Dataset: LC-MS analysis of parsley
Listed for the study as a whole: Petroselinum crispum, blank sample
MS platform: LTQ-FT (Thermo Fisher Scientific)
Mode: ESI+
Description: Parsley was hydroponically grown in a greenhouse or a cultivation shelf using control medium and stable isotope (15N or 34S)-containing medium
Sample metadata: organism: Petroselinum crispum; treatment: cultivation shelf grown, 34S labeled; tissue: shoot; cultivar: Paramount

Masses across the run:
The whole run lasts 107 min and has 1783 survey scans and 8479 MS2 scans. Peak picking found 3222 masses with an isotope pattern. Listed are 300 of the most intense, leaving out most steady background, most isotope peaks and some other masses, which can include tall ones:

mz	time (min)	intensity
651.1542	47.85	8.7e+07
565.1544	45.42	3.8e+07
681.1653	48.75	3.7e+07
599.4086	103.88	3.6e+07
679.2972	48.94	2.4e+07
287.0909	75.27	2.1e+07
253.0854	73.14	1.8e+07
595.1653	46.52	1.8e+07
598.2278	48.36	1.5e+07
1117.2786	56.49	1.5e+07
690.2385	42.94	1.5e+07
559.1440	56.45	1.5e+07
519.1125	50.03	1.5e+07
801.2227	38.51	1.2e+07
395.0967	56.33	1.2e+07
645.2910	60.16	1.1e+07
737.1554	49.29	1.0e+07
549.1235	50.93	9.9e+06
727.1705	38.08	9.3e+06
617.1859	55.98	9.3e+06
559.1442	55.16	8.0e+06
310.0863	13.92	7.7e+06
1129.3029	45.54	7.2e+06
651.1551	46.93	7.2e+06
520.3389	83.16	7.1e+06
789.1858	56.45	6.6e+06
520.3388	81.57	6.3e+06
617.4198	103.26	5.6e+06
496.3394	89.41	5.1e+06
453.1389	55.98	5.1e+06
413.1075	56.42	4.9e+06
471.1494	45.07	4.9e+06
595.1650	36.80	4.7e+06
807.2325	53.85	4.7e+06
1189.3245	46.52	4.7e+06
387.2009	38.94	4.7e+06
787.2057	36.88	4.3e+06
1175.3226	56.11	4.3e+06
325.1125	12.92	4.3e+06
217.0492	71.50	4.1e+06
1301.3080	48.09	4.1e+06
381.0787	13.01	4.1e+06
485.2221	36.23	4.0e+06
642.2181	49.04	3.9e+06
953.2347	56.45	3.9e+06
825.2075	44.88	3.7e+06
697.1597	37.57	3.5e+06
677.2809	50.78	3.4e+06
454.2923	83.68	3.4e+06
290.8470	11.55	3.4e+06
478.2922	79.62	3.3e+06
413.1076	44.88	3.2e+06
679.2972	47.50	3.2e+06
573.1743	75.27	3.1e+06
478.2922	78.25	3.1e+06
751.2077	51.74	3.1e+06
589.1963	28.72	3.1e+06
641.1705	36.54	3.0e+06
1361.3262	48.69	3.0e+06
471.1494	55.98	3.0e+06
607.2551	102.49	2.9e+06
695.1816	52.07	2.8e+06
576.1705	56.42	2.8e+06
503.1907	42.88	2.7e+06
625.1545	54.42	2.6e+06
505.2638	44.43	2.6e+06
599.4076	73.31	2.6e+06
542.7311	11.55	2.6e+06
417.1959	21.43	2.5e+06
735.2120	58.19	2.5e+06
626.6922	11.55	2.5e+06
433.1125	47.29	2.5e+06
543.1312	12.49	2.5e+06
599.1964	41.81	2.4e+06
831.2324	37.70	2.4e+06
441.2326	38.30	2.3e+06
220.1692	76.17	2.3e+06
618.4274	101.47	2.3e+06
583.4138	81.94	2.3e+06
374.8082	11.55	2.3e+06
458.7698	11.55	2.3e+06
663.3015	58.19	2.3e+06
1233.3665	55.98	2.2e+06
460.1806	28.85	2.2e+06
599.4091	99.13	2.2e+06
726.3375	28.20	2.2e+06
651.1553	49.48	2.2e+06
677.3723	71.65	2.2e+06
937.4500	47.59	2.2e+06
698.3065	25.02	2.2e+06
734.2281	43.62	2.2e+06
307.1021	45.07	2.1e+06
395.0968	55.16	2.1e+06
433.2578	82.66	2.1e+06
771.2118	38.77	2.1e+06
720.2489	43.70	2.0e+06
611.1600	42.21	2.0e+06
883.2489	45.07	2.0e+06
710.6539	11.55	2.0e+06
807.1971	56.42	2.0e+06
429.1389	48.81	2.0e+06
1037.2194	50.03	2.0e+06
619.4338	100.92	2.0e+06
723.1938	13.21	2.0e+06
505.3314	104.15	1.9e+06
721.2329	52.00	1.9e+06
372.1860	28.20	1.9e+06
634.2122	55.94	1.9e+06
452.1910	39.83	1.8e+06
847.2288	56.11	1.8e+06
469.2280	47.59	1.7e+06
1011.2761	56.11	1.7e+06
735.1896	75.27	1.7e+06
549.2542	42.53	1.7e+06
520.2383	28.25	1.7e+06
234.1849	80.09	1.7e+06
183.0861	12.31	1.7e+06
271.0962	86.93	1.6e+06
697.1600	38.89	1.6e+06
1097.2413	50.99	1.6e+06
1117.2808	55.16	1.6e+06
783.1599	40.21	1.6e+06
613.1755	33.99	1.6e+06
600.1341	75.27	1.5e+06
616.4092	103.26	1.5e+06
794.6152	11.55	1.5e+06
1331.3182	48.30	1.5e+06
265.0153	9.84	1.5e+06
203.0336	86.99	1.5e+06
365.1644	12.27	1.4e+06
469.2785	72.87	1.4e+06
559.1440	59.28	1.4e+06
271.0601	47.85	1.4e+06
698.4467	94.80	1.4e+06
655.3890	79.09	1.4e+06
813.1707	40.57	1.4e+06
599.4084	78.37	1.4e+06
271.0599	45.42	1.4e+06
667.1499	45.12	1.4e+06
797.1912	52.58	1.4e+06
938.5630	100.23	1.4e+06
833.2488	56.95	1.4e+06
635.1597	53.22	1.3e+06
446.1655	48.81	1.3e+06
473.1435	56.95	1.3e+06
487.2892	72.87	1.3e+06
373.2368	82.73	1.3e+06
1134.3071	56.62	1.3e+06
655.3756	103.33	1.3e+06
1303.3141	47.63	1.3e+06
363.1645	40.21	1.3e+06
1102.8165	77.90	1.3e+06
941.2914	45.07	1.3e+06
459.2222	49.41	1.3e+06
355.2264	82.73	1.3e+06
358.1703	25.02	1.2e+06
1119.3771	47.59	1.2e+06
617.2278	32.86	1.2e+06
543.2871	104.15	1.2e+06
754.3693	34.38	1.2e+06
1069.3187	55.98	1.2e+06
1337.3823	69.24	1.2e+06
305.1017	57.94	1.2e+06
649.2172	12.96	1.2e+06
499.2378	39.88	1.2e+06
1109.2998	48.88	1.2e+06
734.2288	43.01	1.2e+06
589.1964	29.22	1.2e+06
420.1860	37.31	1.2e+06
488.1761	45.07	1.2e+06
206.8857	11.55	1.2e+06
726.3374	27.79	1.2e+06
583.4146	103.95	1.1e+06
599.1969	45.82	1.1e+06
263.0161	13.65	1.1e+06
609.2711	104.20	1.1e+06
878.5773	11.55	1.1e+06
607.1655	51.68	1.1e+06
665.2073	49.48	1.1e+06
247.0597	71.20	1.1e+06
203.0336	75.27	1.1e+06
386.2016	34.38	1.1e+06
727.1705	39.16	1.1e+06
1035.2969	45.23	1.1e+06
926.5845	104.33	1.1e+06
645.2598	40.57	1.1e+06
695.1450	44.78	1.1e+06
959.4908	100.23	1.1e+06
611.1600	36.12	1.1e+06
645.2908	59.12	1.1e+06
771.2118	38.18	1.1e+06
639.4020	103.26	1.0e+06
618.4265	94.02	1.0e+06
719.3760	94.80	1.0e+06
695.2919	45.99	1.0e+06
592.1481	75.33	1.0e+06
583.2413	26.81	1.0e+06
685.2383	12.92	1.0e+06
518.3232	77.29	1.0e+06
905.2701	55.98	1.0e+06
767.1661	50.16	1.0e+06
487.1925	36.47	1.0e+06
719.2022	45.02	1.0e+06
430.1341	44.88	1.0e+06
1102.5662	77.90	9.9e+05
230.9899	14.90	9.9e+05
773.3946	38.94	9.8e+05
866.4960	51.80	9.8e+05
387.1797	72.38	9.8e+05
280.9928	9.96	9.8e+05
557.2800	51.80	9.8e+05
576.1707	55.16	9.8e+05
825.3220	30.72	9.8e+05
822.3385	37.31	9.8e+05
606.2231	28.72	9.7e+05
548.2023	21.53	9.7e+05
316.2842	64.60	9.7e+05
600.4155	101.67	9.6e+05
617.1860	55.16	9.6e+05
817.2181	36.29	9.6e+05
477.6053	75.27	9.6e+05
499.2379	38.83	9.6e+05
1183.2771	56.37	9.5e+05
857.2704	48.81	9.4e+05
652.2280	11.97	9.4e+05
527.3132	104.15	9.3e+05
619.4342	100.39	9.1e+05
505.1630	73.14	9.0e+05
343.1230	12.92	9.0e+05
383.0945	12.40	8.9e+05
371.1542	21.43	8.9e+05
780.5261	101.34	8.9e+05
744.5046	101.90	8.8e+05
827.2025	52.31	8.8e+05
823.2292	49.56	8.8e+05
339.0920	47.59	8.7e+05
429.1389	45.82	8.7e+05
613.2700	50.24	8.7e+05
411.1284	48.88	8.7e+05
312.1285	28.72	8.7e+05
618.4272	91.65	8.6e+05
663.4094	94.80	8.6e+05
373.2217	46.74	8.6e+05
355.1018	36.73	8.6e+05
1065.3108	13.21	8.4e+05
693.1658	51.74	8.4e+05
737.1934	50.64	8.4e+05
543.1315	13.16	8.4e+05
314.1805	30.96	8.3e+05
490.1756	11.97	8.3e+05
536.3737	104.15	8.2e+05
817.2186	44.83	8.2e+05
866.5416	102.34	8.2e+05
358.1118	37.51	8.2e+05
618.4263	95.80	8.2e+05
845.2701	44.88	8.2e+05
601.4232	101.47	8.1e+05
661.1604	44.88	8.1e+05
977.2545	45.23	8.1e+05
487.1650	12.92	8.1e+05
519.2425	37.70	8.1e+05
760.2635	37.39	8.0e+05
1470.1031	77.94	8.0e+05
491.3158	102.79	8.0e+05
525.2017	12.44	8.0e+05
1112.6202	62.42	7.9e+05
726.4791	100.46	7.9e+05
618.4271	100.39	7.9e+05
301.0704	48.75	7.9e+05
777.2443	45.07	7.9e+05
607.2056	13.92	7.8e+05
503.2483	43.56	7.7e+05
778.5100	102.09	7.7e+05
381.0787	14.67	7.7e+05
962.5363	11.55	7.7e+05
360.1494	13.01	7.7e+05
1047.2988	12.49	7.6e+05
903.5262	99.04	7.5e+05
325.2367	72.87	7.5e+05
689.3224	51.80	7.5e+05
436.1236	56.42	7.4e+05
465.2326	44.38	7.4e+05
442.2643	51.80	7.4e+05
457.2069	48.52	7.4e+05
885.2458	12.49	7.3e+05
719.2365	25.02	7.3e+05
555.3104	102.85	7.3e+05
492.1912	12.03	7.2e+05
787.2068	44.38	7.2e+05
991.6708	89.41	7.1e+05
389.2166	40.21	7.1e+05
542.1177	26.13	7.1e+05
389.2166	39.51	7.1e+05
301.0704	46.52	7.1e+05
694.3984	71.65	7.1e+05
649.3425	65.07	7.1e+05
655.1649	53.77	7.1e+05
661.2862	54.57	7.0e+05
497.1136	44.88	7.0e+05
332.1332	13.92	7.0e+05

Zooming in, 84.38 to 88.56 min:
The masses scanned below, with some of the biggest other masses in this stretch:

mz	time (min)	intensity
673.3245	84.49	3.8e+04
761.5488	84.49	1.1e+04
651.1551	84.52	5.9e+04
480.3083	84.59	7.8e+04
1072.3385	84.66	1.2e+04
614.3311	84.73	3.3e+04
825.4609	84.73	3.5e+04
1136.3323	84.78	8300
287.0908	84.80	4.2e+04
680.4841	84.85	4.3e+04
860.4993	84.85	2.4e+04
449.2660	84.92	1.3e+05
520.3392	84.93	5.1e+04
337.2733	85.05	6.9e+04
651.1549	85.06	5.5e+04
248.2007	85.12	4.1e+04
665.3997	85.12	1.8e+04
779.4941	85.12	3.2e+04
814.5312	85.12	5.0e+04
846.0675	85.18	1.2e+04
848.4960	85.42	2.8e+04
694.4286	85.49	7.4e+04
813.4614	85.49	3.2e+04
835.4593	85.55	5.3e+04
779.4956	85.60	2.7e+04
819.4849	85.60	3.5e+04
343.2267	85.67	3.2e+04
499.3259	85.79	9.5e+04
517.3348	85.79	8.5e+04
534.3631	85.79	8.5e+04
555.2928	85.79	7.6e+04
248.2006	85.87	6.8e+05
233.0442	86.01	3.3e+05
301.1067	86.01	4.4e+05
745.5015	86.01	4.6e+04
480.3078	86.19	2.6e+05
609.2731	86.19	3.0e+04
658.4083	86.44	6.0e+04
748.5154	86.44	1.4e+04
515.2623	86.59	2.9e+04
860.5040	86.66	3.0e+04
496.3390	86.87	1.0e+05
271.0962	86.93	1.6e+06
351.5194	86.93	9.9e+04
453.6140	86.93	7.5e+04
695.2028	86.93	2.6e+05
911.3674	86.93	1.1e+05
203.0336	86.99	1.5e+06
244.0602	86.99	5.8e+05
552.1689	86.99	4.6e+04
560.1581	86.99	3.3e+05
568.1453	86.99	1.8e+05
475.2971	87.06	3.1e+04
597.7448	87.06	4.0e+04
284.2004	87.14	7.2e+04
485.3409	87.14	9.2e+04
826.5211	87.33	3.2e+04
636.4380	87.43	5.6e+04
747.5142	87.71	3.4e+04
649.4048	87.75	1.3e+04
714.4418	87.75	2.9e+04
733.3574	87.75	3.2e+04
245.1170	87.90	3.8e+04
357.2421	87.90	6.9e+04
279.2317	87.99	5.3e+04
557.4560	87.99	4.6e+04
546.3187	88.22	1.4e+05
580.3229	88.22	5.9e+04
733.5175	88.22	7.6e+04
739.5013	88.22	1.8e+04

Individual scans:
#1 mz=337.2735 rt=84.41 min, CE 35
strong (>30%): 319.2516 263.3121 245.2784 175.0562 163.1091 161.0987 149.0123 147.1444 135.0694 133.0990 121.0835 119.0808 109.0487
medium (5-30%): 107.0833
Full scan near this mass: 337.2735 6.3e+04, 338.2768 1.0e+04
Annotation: Tentative composition C21H37O3+. This scan alone may not settle the call. Much of the strong signal is not assigned to this ion.

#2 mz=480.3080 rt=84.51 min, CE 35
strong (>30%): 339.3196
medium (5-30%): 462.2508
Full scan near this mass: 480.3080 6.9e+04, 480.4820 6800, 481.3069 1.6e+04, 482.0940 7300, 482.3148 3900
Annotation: Tentative composition C23H47NO7P+. This scan alone may not settle the call.

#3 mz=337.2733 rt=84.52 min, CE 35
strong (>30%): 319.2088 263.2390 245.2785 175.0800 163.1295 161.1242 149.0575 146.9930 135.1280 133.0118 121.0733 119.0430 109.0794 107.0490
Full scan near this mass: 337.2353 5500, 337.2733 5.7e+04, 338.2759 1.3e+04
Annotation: Tentative composition C21H37O3+. This scan alone may not settle the call. Much of the strong signal is not assigned to this ion.

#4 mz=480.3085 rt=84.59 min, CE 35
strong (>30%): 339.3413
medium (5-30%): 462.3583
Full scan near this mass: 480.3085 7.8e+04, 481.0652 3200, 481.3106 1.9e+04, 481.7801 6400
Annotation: Tentative composition C23H47NO7P+. This scan alone may not settle the call. Much of the strong signal is not assigned to this ion.

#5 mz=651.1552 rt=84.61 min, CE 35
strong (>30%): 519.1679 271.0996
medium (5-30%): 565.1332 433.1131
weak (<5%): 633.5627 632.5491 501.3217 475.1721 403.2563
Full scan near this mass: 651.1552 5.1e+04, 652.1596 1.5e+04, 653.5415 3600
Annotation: Ranked ion formulas (unconfirmed): C21H37N2O17P2+, score 0.10. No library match.

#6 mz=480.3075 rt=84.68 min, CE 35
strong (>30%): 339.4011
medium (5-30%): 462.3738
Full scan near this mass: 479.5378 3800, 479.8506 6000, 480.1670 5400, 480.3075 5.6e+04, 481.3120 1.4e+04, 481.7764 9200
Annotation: Tentative composition C23H47NO7P+. This scan alone may not settle the call. Much of the strong signal is not assigned to this ion.

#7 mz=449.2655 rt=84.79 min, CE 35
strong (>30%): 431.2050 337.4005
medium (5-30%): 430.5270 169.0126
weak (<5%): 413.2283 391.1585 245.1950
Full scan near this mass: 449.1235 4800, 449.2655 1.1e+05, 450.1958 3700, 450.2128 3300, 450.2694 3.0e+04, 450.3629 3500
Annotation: Tentative composition C22H42O7P+. This scan alone may not settle the call. Much of the strong signal is not assigned to this ion.

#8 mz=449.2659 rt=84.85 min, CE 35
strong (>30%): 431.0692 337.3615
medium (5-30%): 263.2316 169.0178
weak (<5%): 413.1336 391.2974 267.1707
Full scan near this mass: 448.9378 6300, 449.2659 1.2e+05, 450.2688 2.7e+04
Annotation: Tentative composition C22H42O7P+. This scan alone may not settle the call. Much of the strong signal is not assigned to this ion.

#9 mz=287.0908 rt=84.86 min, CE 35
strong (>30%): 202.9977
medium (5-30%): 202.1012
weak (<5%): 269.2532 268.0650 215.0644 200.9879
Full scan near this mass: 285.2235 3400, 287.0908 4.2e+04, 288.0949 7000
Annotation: Ranked ion formulas (unconfirmed): C16H15O5+, score 0.81. If right, neutral C16H14O5, [M+H]+. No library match.

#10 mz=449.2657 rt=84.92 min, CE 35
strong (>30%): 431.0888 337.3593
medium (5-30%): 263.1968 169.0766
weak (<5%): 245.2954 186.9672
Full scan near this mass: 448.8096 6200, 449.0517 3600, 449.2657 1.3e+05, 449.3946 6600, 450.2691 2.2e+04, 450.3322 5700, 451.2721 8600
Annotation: Tentative composition C22H42O7P+. This scan alone may not settle the call. Much of the strong signal is not assigned to this ion.

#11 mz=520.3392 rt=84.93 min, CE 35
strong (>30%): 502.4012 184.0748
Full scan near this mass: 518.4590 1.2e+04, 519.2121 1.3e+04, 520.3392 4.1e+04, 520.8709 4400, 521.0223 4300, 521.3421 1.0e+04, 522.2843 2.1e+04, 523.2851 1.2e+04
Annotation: Tentative composition C26H51NO7P+. Much of the strong signal is not assigned to this ion.

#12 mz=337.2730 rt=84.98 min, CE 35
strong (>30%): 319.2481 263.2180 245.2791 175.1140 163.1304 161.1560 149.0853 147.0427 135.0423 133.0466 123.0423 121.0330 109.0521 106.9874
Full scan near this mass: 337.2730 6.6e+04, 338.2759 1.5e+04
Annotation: Tentative composition C21H37O3+. This scan alone may not settle the call. Much of the strong signal is not assigned to this ion.

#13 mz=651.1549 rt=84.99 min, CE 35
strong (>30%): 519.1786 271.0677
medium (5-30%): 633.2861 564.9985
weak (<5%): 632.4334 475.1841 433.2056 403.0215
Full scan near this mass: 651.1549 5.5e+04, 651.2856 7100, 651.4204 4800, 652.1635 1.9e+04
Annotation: Ion formula C29H31O17+; adduct and structure open. This scan alone may not settle the call.

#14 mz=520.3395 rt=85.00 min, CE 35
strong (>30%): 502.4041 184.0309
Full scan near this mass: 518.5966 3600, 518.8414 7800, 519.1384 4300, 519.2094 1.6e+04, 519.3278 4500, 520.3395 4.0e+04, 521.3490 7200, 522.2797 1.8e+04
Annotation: Tentative composition C26H51NO7P+. Much of the strong signal is not assigned to this ion.

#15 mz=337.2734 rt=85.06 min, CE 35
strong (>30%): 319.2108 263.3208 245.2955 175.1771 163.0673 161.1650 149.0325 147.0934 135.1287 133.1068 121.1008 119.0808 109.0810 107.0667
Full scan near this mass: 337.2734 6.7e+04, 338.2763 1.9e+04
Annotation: Tentative composition C21H37O3+. Much of the strong signal is not assigned to this ion.

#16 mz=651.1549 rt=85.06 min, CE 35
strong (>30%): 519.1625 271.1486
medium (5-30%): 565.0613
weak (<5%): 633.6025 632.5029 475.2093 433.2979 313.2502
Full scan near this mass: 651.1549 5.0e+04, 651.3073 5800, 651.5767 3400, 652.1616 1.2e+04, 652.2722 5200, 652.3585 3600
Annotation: Ion formula C29H31O17+; adduct and structure open. This scan alone may not settle the call. Confidence 0.98.
Fragment ions: 271.1486 = C21H19+

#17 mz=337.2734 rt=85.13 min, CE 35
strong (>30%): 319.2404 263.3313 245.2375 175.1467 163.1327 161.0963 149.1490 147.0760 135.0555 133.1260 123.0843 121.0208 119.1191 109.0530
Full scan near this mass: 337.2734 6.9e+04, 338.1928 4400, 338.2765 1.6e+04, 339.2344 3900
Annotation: Tentative composition C21H37O3+. Much of the strong signal is not assigned to this ion.

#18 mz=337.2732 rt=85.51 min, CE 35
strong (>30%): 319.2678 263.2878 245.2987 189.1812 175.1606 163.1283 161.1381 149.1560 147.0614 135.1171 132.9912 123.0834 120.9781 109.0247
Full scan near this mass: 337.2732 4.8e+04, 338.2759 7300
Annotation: Tentative composition C21H37O3+. Much of the strong signal is not assigned to this ion.

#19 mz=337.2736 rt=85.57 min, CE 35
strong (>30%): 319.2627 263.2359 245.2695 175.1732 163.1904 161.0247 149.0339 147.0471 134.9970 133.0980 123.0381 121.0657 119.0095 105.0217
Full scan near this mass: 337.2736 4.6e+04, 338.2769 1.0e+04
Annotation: Ion formula C21H37O3+; adduct and structure open. Much of the strong signal is not assigned to this ion.

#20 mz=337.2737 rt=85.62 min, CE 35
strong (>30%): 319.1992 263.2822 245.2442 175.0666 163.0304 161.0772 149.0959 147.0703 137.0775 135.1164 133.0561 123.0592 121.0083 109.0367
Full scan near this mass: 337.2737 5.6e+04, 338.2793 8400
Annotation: Ion formula C21H37O3+; adduct and structure open. This scan alone may not settle the call. Much of the strong signal is not assigned to this ion.

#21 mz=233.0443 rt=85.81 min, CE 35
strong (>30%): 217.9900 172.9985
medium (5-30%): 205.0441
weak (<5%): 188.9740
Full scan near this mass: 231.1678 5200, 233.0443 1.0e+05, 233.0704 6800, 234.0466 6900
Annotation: Likely inorganic or metal-containing ion. This scan alone may not settle the call. Confidence 0.78.

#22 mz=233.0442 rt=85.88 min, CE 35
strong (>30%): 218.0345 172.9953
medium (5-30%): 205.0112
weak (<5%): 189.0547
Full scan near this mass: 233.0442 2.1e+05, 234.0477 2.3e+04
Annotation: Likely inorganic or metal-containing ion. This scan alone may not settle the call. Confidence 0.78.

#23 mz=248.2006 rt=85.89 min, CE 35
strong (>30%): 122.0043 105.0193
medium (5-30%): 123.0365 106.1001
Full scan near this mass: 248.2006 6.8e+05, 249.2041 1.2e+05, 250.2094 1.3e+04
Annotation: Tentative composition C16H26NO+. This scan alone may not settle the call. Much of the strong signal is not assigned to this ion.

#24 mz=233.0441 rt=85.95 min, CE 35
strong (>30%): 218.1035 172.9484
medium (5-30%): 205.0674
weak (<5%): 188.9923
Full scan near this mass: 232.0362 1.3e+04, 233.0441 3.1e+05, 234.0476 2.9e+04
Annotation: Likely inorganic or metal-containing ion. This scan alone may not settle the call. Confidence 0.78.

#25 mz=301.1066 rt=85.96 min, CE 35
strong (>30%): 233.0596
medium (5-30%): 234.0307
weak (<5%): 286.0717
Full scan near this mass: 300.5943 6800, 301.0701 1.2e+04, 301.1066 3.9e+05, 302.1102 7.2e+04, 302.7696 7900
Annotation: Tentative composition C17H17O5+. Confidence 0.51.
Fragment ions: 233.0596 = C16H9O2+

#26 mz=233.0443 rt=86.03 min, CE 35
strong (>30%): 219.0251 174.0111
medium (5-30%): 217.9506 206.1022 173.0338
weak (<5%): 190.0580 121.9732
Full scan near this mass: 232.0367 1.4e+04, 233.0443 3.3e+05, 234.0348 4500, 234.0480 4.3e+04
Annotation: Likely inorganic or metal-containing ion. This scan alone may not settle the call. Confidence 0.78.

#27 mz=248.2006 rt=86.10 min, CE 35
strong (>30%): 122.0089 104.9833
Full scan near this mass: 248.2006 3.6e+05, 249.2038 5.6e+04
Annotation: Tentative composition C16H26NO+. This scan alone may not settle the call. Much of the strong signal is not assigned to this ion.

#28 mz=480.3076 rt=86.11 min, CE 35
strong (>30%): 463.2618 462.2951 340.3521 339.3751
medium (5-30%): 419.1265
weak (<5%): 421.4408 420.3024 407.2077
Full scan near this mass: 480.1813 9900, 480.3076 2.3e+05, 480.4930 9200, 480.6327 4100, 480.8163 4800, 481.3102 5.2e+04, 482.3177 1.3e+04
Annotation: Ion formula C23H47NO7P+; adduct and structure open. This scan alone may not settle the call. Much of the strong signal is not assigned to this ion.

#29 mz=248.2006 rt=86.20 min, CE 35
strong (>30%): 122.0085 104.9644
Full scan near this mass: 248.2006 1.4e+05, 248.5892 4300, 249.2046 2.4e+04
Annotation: Tentative composition C16H26NO+. This scan alone may not settle the call. Much of the strong signal is not assigned to this ion.

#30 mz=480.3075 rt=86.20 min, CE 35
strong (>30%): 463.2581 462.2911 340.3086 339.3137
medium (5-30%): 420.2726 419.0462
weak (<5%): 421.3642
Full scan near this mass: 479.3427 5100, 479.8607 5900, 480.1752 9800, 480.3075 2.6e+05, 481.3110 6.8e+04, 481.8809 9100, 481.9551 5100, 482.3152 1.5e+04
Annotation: Ion formula C23H47NO7P+; adduct and structure open. This scan alone may not settle the call.

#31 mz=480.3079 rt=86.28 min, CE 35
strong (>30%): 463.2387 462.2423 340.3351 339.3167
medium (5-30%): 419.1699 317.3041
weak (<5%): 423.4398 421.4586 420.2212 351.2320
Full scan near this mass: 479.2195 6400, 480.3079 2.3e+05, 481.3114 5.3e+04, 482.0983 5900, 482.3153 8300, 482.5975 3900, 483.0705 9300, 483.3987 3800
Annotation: Ion formula C23H47NO7P+; adduct and structure open. This scan alone may not settle the call. Much of the strong signal is not assigned to this ion.

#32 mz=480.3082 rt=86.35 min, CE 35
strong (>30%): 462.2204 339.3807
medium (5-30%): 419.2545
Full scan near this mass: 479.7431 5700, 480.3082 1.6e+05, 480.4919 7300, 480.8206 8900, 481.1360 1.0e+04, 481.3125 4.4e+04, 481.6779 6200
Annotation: Ion formula C23H47NO7P+; adduct and structure open. This scan alone may not settle the call. Much of the strong signal is not assigned to this ion.

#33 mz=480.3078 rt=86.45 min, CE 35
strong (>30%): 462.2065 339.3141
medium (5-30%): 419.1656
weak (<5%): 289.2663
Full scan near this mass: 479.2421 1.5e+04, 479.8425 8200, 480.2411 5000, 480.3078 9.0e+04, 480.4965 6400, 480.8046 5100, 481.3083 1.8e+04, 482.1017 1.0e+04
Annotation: Ion formula C23H47NO7P+; adduct and structure open. This scan alone may not settle the call. Much of the strong signal is not assigned to this ion.

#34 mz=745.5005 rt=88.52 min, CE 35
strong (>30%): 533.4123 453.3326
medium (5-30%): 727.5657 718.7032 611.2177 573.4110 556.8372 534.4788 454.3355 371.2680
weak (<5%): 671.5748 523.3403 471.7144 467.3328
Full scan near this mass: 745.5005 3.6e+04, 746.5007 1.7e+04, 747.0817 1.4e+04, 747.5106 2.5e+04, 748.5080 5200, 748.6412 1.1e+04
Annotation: Ranked ion formulas (unconfirmed): C42H69N2O9+, score 0.10. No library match.

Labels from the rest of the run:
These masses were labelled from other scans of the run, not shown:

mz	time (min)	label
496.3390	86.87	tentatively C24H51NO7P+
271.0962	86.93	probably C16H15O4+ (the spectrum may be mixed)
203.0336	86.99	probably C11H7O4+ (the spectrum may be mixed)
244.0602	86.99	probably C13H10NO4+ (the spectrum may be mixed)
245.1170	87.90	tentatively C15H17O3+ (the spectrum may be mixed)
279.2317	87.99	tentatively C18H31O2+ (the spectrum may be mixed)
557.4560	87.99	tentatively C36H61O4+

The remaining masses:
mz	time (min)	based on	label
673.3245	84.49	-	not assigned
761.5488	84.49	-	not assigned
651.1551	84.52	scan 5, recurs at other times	not assigned (perhaps background, or a peak's tail)
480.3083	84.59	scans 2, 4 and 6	tentatively C23H47NO7P+
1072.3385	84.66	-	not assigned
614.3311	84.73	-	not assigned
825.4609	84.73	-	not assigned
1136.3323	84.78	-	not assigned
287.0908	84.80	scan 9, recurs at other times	not assigned (perhaps background, or a peak's tail)
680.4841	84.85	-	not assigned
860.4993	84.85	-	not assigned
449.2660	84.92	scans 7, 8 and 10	tentatively C22H42O7P+ (the spectrum may be mixed)
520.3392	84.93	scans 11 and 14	tentatively C26H51NO7P+ (the spectrum may be mixed)
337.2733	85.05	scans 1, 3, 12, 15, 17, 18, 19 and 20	tentatively C21H37O3+ (the spectrum may be mixed)
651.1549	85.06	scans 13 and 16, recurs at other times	probably C29H31O17+ (perhaps background, or a peak's tail)
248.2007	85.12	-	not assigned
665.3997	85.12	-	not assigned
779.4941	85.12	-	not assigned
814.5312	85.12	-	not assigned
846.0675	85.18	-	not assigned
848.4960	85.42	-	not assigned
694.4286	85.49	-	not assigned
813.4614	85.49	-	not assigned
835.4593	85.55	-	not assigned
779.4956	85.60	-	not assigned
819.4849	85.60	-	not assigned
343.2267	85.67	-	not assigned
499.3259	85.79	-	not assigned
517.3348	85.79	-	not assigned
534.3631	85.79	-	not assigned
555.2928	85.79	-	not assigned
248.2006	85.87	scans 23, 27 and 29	tentatively C16H26NO+ (the spectrum may be mixed)
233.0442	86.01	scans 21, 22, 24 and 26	probably an inorganic or metal-containing ion
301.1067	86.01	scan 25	tentatively C17H17O5+
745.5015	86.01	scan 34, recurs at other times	not assigned (perhaps background, or a peak's tail)
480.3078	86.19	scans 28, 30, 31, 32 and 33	probably C23H47NO7P+ (the spectrum may be mixed)
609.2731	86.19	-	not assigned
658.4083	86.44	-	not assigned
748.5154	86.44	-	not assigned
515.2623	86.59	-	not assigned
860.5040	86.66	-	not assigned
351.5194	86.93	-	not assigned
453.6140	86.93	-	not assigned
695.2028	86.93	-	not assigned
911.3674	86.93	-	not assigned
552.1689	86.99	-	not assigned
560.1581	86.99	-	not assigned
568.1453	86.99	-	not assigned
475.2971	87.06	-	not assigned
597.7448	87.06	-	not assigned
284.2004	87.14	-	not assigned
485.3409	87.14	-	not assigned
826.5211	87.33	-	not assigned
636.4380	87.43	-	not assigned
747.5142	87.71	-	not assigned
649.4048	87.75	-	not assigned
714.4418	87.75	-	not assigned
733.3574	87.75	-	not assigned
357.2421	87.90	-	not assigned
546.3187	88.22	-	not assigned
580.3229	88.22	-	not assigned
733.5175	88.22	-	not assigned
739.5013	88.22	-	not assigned